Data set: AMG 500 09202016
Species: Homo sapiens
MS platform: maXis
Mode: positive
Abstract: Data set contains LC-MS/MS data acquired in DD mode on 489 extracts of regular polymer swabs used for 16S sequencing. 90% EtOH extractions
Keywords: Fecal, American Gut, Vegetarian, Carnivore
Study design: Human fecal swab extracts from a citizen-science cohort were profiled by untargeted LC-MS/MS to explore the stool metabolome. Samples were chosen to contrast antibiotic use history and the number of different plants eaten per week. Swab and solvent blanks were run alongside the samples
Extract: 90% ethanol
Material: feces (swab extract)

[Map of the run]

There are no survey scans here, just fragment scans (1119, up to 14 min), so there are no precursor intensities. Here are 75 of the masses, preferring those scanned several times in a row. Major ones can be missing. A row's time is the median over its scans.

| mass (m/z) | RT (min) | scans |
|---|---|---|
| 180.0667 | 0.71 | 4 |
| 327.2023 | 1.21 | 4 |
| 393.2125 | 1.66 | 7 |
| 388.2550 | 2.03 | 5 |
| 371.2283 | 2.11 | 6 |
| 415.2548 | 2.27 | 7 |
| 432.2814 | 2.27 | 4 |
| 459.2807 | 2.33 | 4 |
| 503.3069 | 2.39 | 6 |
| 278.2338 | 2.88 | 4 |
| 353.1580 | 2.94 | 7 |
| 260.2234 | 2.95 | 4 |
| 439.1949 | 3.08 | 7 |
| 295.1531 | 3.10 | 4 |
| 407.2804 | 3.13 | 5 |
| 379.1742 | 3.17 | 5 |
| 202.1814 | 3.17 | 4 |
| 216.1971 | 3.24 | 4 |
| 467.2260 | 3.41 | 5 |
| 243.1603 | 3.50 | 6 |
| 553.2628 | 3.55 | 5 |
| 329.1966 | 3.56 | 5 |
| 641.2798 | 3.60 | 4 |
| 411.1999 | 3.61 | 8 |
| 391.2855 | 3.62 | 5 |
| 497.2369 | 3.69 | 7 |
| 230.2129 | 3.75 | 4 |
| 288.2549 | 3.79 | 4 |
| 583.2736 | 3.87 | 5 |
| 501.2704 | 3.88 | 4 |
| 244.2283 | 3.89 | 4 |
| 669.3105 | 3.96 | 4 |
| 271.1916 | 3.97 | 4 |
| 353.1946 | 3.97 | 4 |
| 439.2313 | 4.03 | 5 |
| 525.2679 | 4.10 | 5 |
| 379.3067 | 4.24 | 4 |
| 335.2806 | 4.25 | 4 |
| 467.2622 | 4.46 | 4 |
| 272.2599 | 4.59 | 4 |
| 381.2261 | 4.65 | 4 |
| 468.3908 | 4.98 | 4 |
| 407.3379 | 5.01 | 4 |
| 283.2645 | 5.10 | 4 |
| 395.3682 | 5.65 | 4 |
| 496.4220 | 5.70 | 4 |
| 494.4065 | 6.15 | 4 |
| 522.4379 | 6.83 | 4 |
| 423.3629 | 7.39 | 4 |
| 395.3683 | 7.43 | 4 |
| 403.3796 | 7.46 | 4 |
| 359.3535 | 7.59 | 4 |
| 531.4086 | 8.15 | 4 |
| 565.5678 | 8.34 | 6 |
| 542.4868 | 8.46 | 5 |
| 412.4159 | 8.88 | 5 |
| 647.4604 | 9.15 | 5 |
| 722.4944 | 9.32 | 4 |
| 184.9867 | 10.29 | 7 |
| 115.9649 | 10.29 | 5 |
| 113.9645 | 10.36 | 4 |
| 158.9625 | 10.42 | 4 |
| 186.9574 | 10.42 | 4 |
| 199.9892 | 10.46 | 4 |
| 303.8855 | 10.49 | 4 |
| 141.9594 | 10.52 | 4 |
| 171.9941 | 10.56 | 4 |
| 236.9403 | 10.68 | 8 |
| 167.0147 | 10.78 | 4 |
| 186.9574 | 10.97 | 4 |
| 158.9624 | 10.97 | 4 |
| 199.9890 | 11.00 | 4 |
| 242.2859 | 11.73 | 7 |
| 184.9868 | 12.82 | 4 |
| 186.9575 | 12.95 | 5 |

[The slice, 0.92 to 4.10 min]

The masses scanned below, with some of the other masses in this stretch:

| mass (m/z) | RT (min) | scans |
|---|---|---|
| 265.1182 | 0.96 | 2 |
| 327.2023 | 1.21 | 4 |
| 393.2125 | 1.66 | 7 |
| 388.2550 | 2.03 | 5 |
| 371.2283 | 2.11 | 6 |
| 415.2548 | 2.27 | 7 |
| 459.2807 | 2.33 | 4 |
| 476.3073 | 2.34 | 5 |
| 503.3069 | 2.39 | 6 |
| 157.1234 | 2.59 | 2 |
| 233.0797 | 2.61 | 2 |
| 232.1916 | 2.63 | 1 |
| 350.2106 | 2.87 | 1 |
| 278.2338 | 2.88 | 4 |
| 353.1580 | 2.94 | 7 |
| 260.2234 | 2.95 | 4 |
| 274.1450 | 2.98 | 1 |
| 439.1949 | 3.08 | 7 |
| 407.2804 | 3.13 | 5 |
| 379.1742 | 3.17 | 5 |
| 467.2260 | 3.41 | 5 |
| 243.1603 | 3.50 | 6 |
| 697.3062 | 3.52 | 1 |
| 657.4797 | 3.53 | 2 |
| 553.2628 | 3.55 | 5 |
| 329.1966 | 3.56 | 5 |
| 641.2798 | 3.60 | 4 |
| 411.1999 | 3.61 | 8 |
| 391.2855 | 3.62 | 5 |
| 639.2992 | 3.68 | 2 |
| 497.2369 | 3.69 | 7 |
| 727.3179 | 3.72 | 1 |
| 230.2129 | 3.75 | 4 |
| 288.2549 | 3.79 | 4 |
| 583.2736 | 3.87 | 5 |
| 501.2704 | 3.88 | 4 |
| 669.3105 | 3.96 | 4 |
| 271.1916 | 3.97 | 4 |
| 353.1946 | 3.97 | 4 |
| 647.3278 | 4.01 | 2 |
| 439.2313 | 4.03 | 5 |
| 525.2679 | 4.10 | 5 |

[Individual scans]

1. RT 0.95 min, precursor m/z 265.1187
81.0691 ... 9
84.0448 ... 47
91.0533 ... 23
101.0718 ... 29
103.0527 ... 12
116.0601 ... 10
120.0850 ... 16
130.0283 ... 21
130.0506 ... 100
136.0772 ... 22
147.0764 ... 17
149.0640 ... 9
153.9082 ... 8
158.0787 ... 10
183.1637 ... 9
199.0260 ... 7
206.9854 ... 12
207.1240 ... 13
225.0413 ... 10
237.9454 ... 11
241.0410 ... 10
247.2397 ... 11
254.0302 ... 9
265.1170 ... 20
[M+H]+ of C13H16N2O4; probably Phenylacetylglutamine, NC(=O)CCC(NC(=O)Cc1ccccc1)C(=O)O or a near isomer. Confidence 0.88. Class: Carboxylic acids and derivatives.
Possible structures for C13H16N2O4 [M+H]+ (probability): Phenylacetylglutamine, NC(=O)CCC(NC(=O)Cc1ccccc1)C(=O)O, p=39%; not listed, p=61%
Annotated peaks: m/z 265.1170 C13H17N2O4+ (precursor); m/z 147.0764 C5H11N2O3+; m/z 136.0772 C8H10NO+; m/z 130.0506 C5H8NO3+; m/z 101.0718 C4H9N2O+; m/z 84.0448 C4H6NO+

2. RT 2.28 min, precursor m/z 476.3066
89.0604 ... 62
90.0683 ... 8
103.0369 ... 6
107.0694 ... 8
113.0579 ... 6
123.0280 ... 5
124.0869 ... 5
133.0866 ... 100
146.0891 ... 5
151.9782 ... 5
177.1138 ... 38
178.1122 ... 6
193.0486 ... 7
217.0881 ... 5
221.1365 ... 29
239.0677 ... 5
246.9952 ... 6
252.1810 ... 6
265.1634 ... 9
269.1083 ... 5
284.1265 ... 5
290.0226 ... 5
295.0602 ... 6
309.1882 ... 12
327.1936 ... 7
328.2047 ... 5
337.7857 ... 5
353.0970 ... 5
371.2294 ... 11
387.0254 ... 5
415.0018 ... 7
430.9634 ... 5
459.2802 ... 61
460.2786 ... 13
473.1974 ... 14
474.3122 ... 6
Likely decaethylene glycol, OCCOCCOCCOCCOCCOCCOCCOCCOCCOCCO (C20H42O11, [M+NH4]+). Confidence 0.83.
Possible structures for C20H42O11 [M+NH4]+ (probability): decaethylene glycol, OCCOCCOCCOCCOCCOCCOCCOCCOCCOCCO, p=83%; not listed, p=17%
Annotated peaks: m/z 460.2786 C19H42NO11+ (loss of CH4); m/z 371.2294 C16H35O9+; m/z 252.1810 C11H26NO5+; m/z 217.0881 C13H13O3+; m/z 177.1138 C8H17O4+; m/z 133.0866 C6H13O3+; m/z 89.0604 C4H9O2+

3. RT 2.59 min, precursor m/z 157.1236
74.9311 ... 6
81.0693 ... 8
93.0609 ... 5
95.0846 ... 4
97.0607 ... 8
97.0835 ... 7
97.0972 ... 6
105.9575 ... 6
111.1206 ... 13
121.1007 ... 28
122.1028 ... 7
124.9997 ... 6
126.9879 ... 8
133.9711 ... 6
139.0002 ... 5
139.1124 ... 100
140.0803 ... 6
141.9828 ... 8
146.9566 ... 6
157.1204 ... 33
Neutral losses: H2O to 139.1124. By mass alone: 139.1124 C9H15O+.

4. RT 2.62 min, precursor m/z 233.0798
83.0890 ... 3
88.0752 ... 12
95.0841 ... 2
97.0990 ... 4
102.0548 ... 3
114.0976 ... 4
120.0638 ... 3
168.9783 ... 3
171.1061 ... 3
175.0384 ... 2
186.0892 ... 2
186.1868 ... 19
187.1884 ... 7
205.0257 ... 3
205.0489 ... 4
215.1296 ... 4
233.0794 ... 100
Neutral losses: C2H4 to 205.0489. By mass alone: 102.0548 C4H8NO2+.

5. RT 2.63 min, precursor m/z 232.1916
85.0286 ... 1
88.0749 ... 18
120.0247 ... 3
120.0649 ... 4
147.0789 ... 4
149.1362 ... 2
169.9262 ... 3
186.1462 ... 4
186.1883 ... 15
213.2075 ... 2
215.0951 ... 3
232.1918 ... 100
Best ion formula, uncertain: C12H26NO3+.

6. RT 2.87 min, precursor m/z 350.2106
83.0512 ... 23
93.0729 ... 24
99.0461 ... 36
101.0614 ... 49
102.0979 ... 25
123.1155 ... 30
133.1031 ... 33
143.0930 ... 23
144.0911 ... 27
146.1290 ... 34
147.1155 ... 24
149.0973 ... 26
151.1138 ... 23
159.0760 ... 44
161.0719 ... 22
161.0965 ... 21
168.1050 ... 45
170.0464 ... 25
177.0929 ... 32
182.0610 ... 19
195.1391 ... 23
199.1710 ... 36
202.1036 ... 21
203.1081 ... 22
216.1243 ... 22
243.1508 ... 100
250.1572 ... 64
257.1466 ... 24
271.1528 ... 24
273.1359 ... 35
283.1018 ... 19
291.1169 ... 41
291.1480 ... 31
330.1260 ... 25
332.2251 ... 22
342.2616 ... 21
By mass alone: 149.0973 C10H13O+, 146.1290 C6H16N3O+, 143.0930 C5H11N4O+.

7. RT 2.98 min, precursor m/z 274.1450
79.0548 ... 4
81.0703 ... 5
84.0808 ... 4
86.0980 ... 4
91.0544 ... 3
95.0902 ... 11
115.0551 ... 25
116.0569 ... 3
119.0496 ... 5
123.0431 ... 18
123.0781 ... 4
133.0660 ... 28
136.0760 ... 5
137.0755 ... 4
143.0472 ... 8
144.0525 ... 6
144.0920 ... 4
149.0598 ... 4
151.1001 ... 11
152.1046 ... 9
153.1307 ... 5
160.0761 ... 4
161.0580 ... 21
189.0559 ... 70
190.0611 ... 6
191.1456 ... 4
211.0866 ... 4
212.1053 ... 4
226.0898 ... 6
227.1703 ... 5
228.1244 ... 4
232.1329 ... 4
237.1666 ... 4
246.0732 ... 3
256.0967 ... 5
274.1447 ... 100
Best ion formula, uncertain: C16H20NO3+. A better scan would help confirm this. Confidence 0.88.
Annotated peaks: m/z 274.1447 C16H20NO3+ (precursor); m/z 189.0559 C11H9O3+ (loss of C5H11N); m/z 160.0761 C10H10NO+; m/z 151.1001 C9H13NO+•; m/z 149.0598 C9H9O2+; m/z 136.0760 C8H10NO+; m/z 133.0660 C9H9O+; m/z 119.0496 C8H7O+; m/z 115.0551 C9H7+; m/z 91.0544 C7H7+; m/z 84.0808 C5H10N+; m/z 81.0703 C6H9+; m/z 79.0548 C6H7+

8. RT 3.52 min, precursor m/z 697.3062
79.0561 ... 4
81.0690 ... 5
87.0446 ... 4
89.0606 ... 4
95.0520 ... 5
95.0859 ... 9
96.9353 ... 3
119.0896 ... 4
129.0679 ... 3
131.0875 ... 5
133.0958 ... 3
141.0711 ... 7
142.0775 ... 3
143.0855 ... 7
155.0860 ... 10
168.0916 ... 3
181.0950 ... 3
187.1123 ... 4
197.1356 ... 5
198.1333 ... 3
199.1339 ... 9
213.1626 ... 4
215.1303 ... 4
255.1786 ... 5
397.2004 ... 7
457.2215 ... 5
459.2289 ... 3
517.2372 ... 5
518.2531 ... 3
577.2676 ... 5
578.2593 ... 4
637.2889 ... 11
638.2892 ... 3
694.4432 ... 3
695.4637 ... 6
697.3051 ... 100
Best ion formula, uncertain: C32H50NaO15+. Confidence 0.57.
Annotated peaks: m/z 697.3051 C32H50NaO15+ (precursor); m/z 518.2531 C26H39NaO9+•; m/z 457.2215 C24H34NaO7+; m/z 397.2004 C22H30NaO5+; m/z 199.1339 C11H19O3+; m/z 187.1123 C13H15O+; m/z 155.0860 C12H11+; m/z 143.0855 C11H11+; m/z 141.0711 C11H9+; m/z 95.0859 C7H11+; m/z 89.0606 C4H9O2+; m/z 87.0446 C4H7O2+

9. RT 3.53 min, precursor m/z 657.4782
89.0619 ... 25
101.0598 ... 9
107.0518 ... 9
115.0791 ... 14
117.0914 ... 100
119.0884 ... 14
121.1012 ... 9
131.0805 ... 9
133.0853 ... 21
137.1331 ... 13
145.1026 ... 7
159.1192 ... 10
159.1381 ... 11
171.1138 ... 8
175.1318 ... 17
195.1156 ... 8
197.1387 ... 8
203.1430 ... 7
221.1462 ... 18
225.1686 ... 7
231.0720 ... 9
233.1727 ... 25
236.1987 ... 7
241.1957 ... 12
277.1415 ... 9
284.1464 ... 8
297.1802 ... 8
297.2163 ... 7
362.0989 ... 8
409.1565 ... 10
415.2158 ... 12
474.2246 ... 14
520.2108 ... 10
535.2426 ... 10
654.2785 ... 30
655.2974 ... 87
Best ion formula, uncertain: C33H69O12+. A better scan would help confirm this.

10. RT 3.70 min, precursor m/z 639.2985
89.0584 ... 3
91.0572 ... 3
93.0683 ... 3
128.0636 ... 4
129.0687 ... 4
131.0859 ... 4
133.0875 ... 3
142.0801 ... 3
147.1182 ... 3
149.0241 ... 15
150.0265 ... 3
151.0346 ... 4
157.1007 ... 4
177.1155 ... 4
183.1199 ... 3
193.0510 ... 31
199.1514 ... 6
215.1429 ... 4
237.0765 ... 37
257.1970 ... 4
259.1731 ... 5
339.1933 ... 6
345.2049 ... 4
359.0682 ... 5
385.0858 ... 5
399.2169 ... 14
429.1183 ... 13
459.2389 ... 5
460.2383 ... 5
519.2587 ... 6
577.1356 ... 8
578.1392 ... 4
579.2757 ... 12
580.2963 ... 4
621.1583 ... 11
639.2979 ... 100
By mass alone: 147.1182 C11H15+, 131.0859 C10H11+.

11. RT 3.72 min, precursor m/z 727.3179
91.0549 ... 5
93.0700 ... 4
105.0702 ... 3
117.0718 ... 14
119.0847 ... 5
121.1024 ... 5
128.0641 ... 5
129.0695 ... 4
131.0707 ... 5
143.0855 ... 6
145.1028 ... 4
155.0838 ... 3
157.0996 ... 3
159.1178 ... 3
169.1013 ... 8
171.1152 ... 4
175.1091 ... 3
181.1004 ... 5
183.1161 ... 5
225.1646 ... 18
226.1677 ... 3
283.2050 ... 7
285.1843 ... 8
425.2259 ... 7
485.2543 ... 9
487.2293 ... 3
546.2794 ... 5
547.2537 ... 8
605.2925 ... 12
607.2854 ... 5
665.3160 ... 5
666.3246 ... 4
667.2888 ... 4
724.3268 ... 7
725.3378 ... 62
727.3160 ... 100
Neutral losses: C6H12O6 to 547.2537. By mass alone: 169.1013 C13H13+, 159.1178 C12H15+, 145.1028 C11H13+, 143.0855 C11H11+, 121.1024 C9H13+, 105.0702 C8H9+, 93.0700 C7H9+, 91.0549 C7H7+.

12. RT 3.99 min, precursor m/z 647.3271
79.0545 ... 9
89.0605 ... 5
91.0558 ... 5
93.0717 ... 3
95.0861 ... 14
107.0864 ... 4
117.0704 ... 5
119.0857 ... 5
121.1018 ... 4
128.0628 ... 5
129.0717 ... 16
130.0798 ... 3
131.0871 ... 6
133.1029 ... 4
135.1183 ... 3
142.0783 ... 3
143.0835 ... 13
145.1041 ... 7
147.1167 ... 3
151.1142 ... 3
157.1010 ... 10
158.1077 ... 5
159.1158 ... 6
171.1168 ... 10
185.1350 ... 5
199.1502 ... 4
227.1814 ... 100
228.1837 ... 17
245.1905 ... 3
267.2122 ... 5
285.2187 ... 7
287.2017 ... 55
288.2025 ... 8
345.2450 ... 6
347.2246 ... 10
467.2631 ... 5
Best ion formula, uncertain: C31H51O14+. This ion alone may not settle the call. Confidence 0.69.
Annotated peaks: m/z 347.2246 C21H31O4+; m/z 345.2450 C22H33O3+; m/z 287.2017 C19H27O2+; m/z 267.2122 C20H27+; m/z 227.1814 C17H23+; m/z 171.1168 C13H15+; m/z 133.1029 C10H13+; m/z 131.0871 C10H11+; m/z 119.0857 C9H11+; m/z 117.0704 C9H9+; m/z 107.0864 C8H11+; m/z 95.0861 C7H11+; m/z 89.0605 C4H9O2+; m/z 79.0545 C6H7+

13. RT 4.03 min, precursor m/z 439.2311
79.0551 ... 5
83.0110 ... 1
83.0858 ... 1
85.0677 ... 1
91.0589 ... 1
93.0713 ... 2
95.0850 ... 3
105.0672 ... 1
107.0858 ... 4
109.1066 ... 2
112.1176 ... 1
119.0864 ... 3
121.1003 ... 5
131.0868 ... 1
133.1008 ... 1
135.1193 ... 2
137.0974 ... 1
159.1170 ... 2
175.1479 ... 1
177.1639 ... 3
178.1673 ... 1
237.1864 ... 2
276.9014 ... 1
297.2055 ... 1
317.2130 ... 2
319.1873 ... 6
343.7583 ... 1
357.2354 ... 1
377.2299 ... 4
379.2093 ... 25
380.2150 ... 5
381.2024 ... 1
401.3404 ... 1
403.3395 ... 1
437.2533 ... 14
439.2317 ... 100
Best ion formula, uncertain: C21H36NaO8+. A better scan would help confirm this.

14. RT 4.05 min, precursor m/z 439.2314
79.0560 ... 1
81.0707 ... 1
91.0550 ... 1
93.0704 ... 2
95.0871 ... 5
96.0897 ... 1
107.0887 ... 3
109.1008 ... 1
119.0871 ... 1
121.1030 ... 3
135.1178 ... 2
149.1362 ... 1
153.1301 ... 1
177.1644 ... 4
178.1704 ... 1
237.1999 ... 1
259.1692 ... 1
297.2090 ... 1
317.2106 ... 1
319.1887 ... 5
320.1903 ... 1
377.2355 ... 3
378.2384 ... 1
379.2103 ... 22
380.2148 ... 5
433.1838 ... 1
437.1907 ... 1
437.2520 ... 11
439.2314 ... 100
Best ion formula, uncertain: C21H36NaO8+. A better scan would help confirm this. Confidence 0.80.
Annotated peaks: m/z 439.2314 C21H36NaO8+ (precursor); m/z 379.2103 C19H32NaO6+ (loss of C2H4O2); m/z 319.1887 C17H28NaO4+; m/z 317.2106 C18H30NaO3+; m/z 259.1692 C15H24NaO2+; m/z 177.1644 C13H21+; m/z 135.1178 C10H15+; m/z 109.1008 C8H13+; m/z 93.0704 C7H9+

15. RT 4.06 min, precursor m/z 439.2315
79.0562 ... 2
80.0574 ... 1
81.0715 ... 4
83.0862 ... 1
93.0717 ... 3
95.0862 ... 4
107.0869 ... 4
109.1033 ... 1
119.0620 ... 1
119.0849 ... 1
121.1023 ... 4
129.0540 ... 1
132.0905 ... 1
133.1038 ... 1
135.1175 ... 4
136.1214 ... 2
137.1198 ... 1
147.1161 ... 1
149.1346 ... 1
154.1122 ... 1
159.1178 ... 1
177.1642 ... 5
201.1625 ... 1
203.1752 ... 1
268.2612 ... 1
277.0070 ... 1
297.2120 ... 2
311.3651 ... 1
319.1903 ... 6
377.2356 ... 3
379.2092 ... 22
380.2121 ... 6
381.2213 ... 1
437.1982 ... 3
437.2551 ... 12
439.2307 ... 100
Best ion formula, uncertain: C21H36NaO8+. A better scan would help confirm this.

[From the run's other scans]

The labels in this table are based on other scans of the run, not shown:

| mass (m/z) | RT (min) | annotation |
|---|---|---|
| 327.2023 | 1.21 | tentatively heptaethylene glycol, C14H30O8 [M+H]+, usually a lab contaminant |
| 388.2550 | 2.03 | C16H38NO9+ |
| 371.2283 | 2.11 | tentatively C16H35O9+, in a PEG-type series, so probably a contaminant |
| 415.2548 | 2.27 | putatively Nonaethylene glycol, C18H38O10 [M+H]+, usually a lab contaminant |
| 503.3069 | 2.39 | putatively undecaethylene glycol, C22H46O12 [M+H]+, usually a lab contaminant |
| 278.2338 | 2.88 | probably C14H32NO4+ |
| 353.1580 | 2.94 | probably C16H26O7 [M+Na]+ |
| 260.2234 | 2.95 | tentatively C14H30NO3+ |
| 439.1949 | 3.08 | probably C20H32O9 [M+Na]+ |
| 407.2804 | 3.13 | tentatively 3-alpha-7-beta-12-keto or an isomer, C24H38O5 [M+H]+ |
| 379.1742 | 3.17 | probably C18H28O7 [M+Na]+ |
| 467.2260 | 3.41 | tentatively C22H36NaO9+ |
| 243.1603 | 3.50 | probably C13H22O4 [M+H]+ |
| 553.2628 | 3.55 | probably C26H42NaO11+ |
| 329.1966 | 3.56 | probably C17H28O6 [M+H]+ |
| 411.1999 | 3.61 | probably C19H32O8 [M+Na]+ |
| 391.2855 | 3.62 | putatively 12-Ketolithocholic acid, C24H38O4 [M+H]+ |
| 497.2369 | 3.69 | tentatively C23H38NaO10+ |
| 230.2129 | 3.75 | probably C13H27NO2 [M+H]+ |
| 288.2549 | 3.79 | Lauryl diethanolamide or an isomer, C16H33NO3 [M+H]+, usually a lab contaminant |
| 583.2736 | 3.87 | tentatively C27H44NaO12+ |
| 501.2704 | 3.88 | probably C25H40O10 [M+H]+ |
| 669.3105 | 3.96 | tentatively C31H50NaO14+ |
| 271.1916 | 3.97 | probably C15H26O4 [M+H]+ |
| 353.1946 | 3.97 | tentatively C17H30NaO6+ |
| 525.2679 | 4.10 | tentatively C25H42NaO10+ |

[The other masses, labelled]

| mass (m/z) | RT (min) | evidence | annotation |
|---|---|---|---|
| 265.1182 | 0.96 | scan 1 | likely Phenylacetylglutamine or an isomer, C13H16N2O4 [M+H]+ |
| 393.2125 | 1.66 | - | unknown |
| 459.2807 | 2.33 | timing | probably [M+H]+ of the molecule that gives 476.3073 (likely decaethylene glycol), usually a lab contaminant |
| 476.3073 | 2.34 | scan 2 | likely decaethylene glycol, C20H42O11 [M+NH4]+, usually a lab contaminant |
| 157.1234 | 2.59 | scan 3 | unknown |
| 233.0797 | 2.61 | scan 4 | unknown |
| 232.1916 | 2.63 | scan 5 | tentatively C12H26NO3+ |
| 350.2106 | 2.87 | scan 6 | unknown |
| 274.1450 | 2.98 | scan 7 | tentatively C16H20NO3+ |
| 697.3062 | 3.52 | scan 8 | tentatively C32H50NaO15+ |
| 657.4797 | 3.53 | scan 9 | tentatively C33H69O12+ |
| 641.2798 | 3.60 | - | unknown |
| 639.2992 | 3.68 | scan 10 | unknown |
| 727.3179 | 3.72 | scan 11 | unknown |
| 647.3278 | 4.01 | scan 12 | tentatively C31H51O14+ |
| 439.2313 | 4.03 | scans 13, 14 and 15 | tentatively C21H36NaO8+ |

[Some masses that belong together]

- At 2.34 min, 2 masses probably come from one molecule, likely decaethylene glycol (C20H42O11), usually a lab contaminant: 476.3073 [M+NH4]+ and 459.2807 [M+H]+.